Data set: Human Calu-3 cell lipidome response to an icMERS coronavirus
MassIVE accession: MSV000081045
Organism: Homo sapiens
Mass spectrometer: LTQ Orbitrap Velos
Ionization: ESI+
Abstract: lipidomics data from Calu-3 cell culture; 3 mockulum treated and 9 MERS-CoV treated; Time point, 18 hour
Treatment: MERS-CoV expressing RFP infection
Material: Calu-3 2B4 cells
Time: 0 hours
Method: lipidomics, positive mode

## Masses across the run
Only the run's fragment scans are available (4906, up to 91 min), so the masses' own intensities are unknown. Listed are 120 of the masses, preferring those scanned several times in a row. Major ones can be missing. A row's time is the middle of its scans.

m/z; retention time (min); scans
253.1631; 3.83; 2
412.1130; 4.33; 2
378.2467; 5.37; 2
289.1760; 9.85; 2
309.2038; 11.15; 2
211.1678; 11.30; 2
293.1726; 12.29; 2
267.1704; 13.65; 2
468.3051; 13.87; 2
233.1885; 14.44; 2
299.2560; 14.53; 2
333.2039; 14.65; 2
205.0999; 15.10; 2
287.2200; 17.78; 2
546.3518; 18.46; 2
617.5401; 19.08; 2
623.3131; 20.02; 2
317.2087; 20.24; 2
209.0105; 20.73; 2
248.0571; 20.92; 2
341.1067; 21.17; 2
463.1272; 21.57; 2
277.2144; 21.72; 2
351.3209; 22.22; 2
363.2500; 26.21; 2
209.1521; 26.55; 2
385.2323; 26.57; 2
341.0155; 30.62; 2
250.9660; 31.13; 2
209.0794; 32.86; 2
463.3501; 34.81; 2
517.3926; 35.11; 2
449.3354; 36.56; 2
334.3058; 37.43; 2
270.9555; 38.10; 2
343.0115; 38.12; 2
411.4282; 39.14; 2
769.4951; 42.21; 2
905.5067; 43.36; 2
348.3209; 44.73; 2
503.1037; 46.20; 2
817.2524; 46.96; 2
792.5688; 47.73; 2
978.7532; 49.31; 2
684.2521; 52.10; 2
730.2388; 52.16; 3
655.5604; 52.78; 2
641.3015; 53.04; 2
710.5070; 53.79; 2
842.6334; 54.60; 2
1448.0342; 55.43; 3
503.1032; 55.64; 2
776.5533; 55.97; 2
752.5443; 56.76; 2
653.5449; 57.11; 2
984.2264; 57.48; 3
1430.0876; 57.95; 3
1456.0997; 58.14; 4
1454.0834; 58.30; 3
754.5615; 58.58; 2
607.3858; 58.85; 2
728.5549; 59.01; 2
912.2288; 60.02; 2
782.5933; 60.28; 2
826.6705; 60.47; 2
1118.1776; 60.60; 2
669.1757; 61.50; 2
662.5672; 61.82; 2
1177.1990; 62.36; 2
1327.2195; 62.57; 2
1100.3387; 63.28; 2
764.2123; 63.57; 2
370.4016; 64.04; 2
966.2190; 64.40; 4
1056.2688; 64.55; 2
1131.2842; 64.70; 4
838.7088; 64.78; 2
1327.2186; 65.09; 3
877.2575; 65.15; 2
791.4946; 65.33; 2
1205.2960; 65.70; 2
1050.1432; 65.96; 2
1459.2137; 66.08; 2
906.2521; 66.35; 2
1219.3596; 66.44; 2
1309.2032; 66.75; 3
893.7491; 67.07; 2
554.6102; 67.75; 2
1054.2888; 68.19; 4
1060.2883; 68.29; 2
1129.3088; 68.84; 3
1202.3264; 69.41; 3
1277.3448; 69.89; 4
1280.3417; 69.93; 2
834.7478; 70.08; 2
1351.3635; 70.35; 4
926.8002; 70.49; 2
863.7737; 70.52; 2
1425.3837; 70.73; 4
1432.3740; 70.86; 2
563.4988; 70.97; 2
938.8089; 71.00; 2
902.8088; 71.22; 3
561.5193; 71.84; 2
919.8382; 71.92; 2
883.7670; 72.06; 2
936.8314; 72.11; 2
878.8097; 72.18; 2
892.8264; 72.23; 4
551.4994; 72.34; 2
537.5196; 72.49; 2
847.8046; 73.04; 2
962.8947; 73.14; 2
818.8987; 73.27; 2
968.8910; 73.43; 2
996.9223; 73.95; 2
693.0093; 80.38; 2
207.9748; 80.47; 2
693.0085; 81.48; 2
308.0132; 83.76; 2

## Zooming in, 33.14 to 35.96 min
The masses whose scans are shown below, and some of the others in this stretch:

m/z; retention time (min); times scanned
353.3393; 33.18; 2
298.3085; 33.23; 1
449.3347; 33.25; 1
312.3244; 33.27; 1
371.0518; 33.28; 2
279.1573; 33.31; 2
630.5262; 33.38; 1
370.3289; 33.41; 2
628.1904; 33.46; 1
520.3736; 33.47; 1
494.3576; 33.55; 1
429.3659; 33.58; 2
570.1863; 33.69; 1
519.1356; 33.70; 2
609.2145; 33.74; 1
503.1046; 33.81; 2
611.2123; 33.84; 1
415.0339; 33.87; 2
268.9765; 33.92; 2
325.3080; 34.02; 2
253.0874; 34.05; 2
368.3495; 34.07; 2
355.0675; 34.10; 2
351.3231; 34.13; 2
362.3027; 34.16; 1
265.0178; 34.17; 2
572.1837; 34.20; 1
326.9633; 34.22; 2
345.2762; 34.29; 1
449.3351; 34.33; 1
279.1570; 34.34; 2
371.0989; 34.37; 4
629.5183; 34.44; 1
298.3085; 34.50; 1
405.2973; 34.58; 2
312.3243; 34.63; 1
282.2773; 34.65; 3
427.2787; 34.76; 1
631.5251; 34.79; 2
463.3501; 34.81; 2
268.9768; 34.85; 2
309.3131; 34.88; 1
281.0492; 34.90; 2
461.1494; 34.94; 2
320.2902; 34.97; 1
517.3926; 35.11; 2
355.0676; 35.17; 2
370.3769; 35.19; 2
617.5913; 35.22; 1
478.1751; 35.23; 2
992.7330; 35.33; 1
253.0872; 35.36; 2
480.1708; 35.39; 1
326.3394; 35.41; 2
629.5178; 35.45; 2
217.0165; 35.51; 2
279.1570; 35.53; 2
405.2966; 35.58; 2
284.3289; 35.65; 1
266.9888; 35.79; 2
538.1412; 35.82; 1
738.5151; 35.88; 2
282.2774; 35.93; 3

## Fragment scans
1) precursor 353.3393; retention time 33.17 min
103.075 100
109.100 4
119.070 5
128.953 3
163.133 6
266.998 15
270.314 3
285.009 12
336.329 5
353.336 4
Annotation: Ion formula probably C23H45O2+. Confidence 0.59.
Ranked candidates for C23H44O2 [M+H]+:
14% octadec-1-enyl 3-methylbutanoate, CCCCCCCCCCCCCCCCC=COC(=O)CC(C)C
6% [(Z)-octadec-9-enyl] 3-methylbutanoate, CCCCCCCCC=CCCCCCCCCOC(=O)CC(C)C
4% [(Z)-octadec-7-enyl] pentanoate, CCCCCCCCCCC=CCCCCCCOC(=O)CCCC
4% octadec-6-enyl pentanoate, CCCCCCCCCCCC=CCCCCCOC(=O)CCCC
3% [(Z)-octadec-9-enyl] pentanoate, CCCCCCCCC=CCCCCCCCCOC(=O)CCCC
69% other
Assigned peaks:
103.075: C5H11O2+
109.100: C8H13+
353.336: C23H45O2+ (precursor)

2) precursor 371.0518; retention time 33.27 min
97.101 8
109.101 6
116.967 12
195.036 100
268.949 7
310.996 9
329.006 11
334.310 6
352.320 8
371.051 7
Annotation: Reads as metal adduct ion. This scan alone may not settle the call. Confidence 0.76.

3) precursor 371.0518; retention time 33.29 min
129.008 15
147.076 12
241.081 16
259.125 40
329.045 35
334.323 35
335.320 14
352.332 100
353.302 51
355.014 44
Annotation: Reads as metal adduct ion. This scan alone may not settle the call. Confidence 0.76.

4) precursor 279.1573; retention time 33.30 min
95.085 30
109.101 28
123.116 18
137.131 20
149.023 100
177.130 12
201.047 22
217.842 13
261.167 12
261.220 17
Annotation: C16H23O4+; most likely C16H22O4 as [M+H]+. No structure assigned. Confidence 0.76. Class: Benzene and substituted derivatives. This scan alone may not settle the call.
Assigned peaks:
95.085: C7H11+
109.101: C8H13+
123.116: C9H15+
149.023: C8H5O3+

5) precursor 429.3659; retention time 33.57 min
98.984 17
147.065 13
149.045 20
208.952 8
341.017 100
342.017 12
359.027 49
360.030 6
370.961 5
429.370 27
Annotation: Reads as siloxane background ion. Confidence 0.95.

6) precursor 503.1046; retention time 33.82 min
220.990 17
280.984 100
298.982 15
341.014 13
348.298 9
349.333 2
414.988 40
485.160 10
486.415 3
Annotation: Reads as siloxane background ion. This scan alone may not settle the call. Confidence 0.93.

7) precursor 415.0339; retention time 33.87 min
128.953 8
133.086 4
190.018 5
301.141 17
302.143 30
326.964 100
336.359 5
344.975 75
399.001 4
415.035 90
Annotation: Reads as inorganic or metal-containing ion. Confidence 0.80.

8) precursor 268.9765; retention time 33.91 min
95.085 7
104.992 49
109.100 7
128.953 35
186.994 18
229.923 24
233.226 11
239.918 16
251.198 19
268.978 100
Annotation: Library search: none. No formula scored well.

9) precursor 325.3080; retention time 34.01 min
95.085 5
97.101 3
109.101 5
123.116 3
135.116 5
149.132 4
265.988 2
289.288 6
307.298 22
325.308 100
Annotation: C21H41O2+; most likely C21H40O2 as [M+H]+. No structure assigned. Confidence 0.93. Class: Fatty Acyls.
Assigned peaks:
95.085: C7H11+
97.101: C7H13+
109.101: C8H13+
123.116: C9H15+
135.116: C10H15+
149.132: C11H17+
289.288: C21H37+
307.298: C21H39O+
325.308: C21H41O2+ (precursor)

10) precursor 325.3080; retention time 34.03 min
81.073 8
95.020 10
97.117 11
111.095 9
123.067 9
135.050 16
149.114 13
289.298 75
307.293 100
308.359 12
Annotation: Composition C21H41O2+; not identified further. This scan alone may not settle the call.

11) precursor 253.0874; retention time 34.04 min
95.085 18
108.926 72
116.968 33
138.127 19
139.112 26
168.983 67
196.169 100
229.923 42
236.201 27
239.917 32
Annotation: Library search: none. No formula scored well. Fragments with one fitting formula: 139.112 C9H15O+, 95.085 C7H11+.

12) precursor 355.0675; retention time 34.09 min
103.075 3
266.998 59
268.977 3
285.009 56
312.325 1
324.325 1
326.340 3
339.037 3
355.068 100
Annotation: Reads as siloxane background ion. Confidence 0.95.

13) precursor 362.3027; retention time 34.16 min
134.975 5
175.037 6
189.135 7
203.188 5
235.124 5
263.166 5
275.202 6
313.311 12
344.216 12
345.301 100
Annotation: Composition C23H40NO2+; not identified further. Confidence 0.91.
Assigned peaks:
345.301: C23H39NO+•

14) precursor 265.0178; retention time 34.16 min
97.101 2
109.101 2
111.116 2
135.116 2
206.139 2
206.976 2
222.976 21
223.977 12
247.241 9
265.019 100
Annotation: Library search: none. No formula scored well.

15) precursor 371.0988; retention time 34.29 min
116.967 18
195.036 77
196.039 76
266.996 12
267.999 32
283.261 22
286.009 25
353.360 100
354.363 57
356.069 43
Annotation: Reads as siloxane background ion. This scan alone may not settle the call. Confidence 0.93.

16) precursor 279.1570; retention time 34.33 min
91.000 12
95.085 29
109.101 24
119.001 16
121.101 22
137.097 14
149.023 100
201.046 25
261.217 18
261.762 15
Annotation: C16H23O4+; most likely C16H22O4 as [M+H]+. No structure assigned. Confidence 0.79. Class: Benzene and substituted derivatives. This scan alone may not settle the call.
Ranked candidates for C16H22O4 [M+H]+:
8% Dibutyl phthalate, CCCCOC(=O)c1ccccc1C(=O)OCCCC
3% Diisobutyl phthalate, CC(C)COC(=O)c1ccccc1C(=O)OCC(C)C
89% other
Assigned peaks:
95.085: C7H11+
109.101: C8H13+
121.101: C9H13+
137.097: C9H13O+
149.023: C8H5O3+

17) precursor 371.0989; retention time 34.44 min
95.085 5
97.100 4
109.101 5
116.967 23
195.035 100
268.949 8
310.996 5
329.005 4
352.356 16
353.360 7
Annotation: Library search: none. No formula scored well. Fragments with one fitting formula: 109.101 C8H13+, 95.085 C7H11+.

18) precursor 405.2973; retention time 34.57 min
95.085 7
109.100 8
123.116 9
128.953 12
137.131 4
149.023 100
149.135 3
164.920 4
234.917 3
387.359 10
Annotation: Ion formula probably C25H41O4+. Confidence 0.73. Class: Benzene and substituted derivatives. This scan alone may not settle the call.
Assigned peaks:
95.085: C7H11+
109.100: C8H13+
123.116: C9H15+
149.023: C8H5O3+

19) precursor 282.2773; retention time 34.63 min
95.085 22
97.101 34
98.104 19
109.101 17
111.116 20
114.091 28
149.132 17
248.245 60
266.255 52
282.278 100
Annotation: Composition C18H36NO+; not identified further.

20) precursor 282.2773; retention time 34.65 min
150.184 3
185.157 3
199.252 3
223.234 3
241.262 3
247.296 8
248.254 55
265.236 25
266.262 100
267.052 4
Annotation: Ion formula probably C18H36NO+.

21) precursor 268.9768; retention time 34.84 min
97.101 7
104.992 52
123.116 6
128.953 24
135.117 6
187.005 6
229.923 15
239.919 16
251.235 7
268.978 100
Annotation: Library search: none. No formula scored well.

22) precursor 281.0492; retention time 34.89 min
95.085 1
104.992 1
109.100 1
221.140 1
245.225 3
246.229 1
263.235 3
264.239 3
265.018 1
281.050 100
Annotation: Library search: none. No formula scored well. Fragments with one fitting formula: 95.085 C7H11+.

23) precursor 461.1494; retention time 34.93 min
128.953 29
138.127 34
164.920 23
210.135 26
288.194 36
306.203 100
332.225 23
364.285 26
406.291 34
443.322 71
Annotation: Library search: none. No formula scored well. Fragments with one fitting formula: 138.127 C9H16N+.

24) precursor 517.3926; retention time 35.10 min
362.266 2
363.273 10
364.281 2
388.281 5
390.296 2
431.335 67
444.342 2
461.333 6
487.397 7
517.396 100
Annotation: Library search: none. Formula candidates: C26H53N4O6+, score 0.79. The first would be C26H52N4O6 as [M+H]+. If C26H53N4O6+: assigned ions: 461.333 C22H45N4O6+, 363.273 C19H39O6+.

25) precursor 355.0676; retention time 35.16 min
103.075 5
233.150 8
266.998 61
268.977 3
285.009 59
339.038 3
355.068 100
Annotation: Reads as siloxane background ion. Confidence 0.95.

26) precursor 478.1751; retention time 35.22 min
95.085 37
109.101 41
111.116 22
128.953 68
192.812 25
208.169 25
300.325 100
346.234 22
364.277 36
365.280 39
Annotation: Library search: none. No formula scored well. Fragments with one fitting formula: 111.116 C8H15+, 109.101 C8H13+, 95.085 C7H11+.

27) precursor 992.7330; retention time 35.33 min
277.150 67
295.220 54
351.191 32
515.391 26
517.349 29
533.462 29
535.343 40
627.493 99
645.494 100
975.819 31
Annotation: Ion formula probably C57H102NO12+.

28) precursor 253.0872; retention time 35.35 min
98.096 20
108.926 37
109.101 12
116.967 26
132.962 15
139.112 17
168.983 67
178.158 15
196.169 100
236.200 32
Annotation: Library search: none. No formula scored well.

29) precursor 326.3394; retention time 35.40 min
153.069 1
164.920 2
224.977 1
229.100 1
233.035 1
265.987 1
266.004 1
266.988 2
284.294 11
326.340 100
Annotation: Ion formula probably C21H44NO+. Confidence 0.85.
Ranked candidates for C21H43NO [M+H]+:
11% N-propan-2-yloctadecanamide, CCCCCCCCCCCCCCCCCC(=O)NC(C)C
4% 16-methyl-N-propan-2-ylheptadecanamide, CC(C)CCCCCCCCCCCCCCC(=O)NC(C)C
85% other
Assigned peaks:
284.294: C18H38NO+
326.340: C21H44NO+ (precursor)

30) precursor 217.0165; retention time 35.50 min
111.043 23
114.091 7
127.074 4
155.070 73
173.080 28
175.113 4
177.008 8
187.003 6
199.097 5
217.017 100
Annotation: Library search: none. No formula scored well. Fragments with one fitting formula: 111.043 C6H7O2+.

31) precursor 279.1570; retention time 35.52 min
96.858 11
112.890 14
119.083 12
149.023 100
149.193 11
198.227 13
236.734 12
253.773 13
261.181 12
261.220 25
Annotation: C16H23O4+; most likely C16H22O4 as [M+H]+. No structure assigned.

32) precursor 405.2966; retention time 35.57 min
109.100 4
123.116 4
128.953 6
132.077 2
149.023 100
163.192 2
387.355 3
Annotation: Ion formula probably C25H41O4+. Confidence 0.69. Class: Benzene and substituted derivatives.
Assigned peaks:
109.100: C8H13+
123.116: C9H15+
149.023: C8H5O3+

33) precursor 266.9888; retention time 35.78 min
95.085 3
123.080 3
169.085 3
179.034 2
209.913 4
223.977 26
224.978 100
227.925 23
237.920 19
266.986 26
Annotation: Reads as inorganic or metal-containing ion. Confidence 0.80.

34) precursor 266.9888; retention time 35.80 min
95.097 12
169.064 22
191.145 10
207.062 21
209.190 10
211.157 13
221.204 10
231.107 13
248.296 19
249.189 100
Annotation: Reads as inorganic or metal-containing ion. This scan alone may not settle the call. Confidence 0.78.

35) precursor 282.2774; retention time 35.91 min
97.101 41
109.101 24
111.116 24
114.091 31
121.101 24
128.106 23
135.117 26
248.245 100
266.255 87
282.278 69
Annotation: Composition C18H36NO+; not identified further.

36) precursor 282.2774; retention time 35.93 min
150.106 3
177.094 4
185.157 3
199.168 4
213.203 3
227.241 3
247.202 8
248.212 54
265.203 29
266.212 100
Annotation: Ion formula probably C18H36NO+. Some main peaks are unassigned, so the spectrum may be mixed.

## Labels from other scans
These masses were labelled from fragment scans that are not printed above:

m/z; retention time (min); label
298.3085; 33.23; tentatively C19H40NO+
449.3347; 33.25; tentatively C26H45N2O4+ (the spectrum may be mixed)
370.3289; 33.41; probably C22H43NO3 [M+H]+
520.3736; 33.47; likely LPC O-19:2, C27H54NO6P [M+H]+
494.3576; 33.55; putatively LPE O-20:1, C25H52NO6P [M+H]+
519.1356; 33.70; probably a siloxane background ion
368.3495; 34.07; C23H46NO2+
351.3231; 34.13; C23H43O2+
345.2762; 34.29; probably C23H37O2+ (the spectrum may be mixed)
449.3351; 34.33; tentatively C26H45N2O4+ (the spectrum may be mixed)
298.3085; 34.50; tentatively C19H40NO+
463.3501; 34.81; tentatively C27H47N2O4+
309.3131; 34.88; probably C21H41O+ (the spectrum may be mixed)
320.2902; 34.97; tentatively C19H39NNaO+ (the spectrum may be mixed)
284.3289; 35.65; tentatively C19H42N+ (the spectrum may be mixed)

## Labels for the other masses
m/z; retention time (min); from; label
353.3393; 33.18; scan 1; tentatively C23H45O2+
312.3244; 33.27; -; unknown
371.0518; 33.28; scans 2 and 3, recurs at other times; probably a metal adduct ion (perhaps background, or a peak's tail)
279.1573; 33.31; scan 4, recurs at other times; probably C16H22O4 [M+H]+ (perhaps background, or a peak's tail)
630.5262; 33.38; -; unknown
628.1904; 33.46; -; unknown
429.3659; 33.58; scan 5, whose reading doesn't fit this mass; unknown
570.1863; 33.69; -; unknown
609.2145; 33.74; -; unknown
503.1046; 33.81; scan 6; probably a siloxane background ion
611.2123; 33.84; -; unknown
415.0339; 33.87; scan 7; probably an inorganic or metal-containing ion
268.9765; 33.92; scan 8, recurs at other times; unknown (perhaps background, or a peak's tail)
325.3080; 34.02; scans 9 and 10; probably C21H40O2 [M+H]+
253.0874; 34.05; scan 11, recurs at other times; unknown (perhaps background, or a peak's tail)
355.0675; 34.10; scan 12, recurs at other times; probably a siloxane background ion (perhaps background, or a peak's tail)
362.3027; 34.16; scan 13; C23H40NO2+
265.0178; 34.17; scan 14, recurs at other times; unknown (perhaps background, or a peak's tail)
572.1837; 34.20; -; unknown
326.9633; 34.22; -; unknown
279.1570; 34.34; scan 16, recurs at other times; probably C16H22O4 [M+H]+ (perhaps background, or a peak's tail)
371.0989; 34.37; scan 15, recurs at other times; probably a siloxane background ion (perhaps background, or a peak's tail)
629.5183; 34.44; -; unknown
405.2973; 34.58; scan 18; tentatively C25H41O4+
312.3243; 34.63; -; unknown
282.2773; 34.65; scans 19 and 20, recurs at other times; probably C18H36NO+ (perhaps background, or a peak's tail)
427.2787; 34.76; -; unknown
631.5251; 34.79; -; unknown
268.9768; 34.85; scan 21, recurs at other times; unknown (perhaps background, or a peak's tail)
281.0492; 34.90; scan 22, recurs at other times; unknown (perhaps background, or a peak's tail)
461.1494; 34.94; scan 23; unknown
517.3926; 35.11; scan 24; unknown
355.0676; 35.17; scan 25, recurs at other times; probably a siloxane background ion (perhaps background, or a peak's tail)
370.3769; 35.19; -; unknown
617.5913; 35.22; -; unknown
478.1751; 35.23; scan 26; unknown
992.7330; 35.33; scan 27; tentatively C57H102NO12+
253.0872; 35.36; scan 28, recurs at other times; unknown (perhaps background, or a peak's tail)
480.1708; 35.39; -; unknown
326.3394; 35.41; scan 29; tentatively C21H44NO+
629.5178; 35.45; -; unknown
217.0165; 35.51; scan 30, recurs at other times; unknown (perhaps background, or a peak's tail)
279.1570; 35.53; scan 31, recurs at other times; probably C16H22O4 [M+H]+ (perhaps background, or a peak's tail)
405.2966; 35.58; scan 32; tentatively C25H41O4+
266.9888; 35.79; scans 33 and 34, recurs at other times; probably an inorganic or metal-containing ion (perhaps background, or a peak's tail)
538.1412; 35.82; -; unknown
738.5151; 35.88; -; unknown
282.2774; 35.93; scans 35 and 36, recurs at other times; probably C18H36NO+ (perhaps background, or a peak's tail)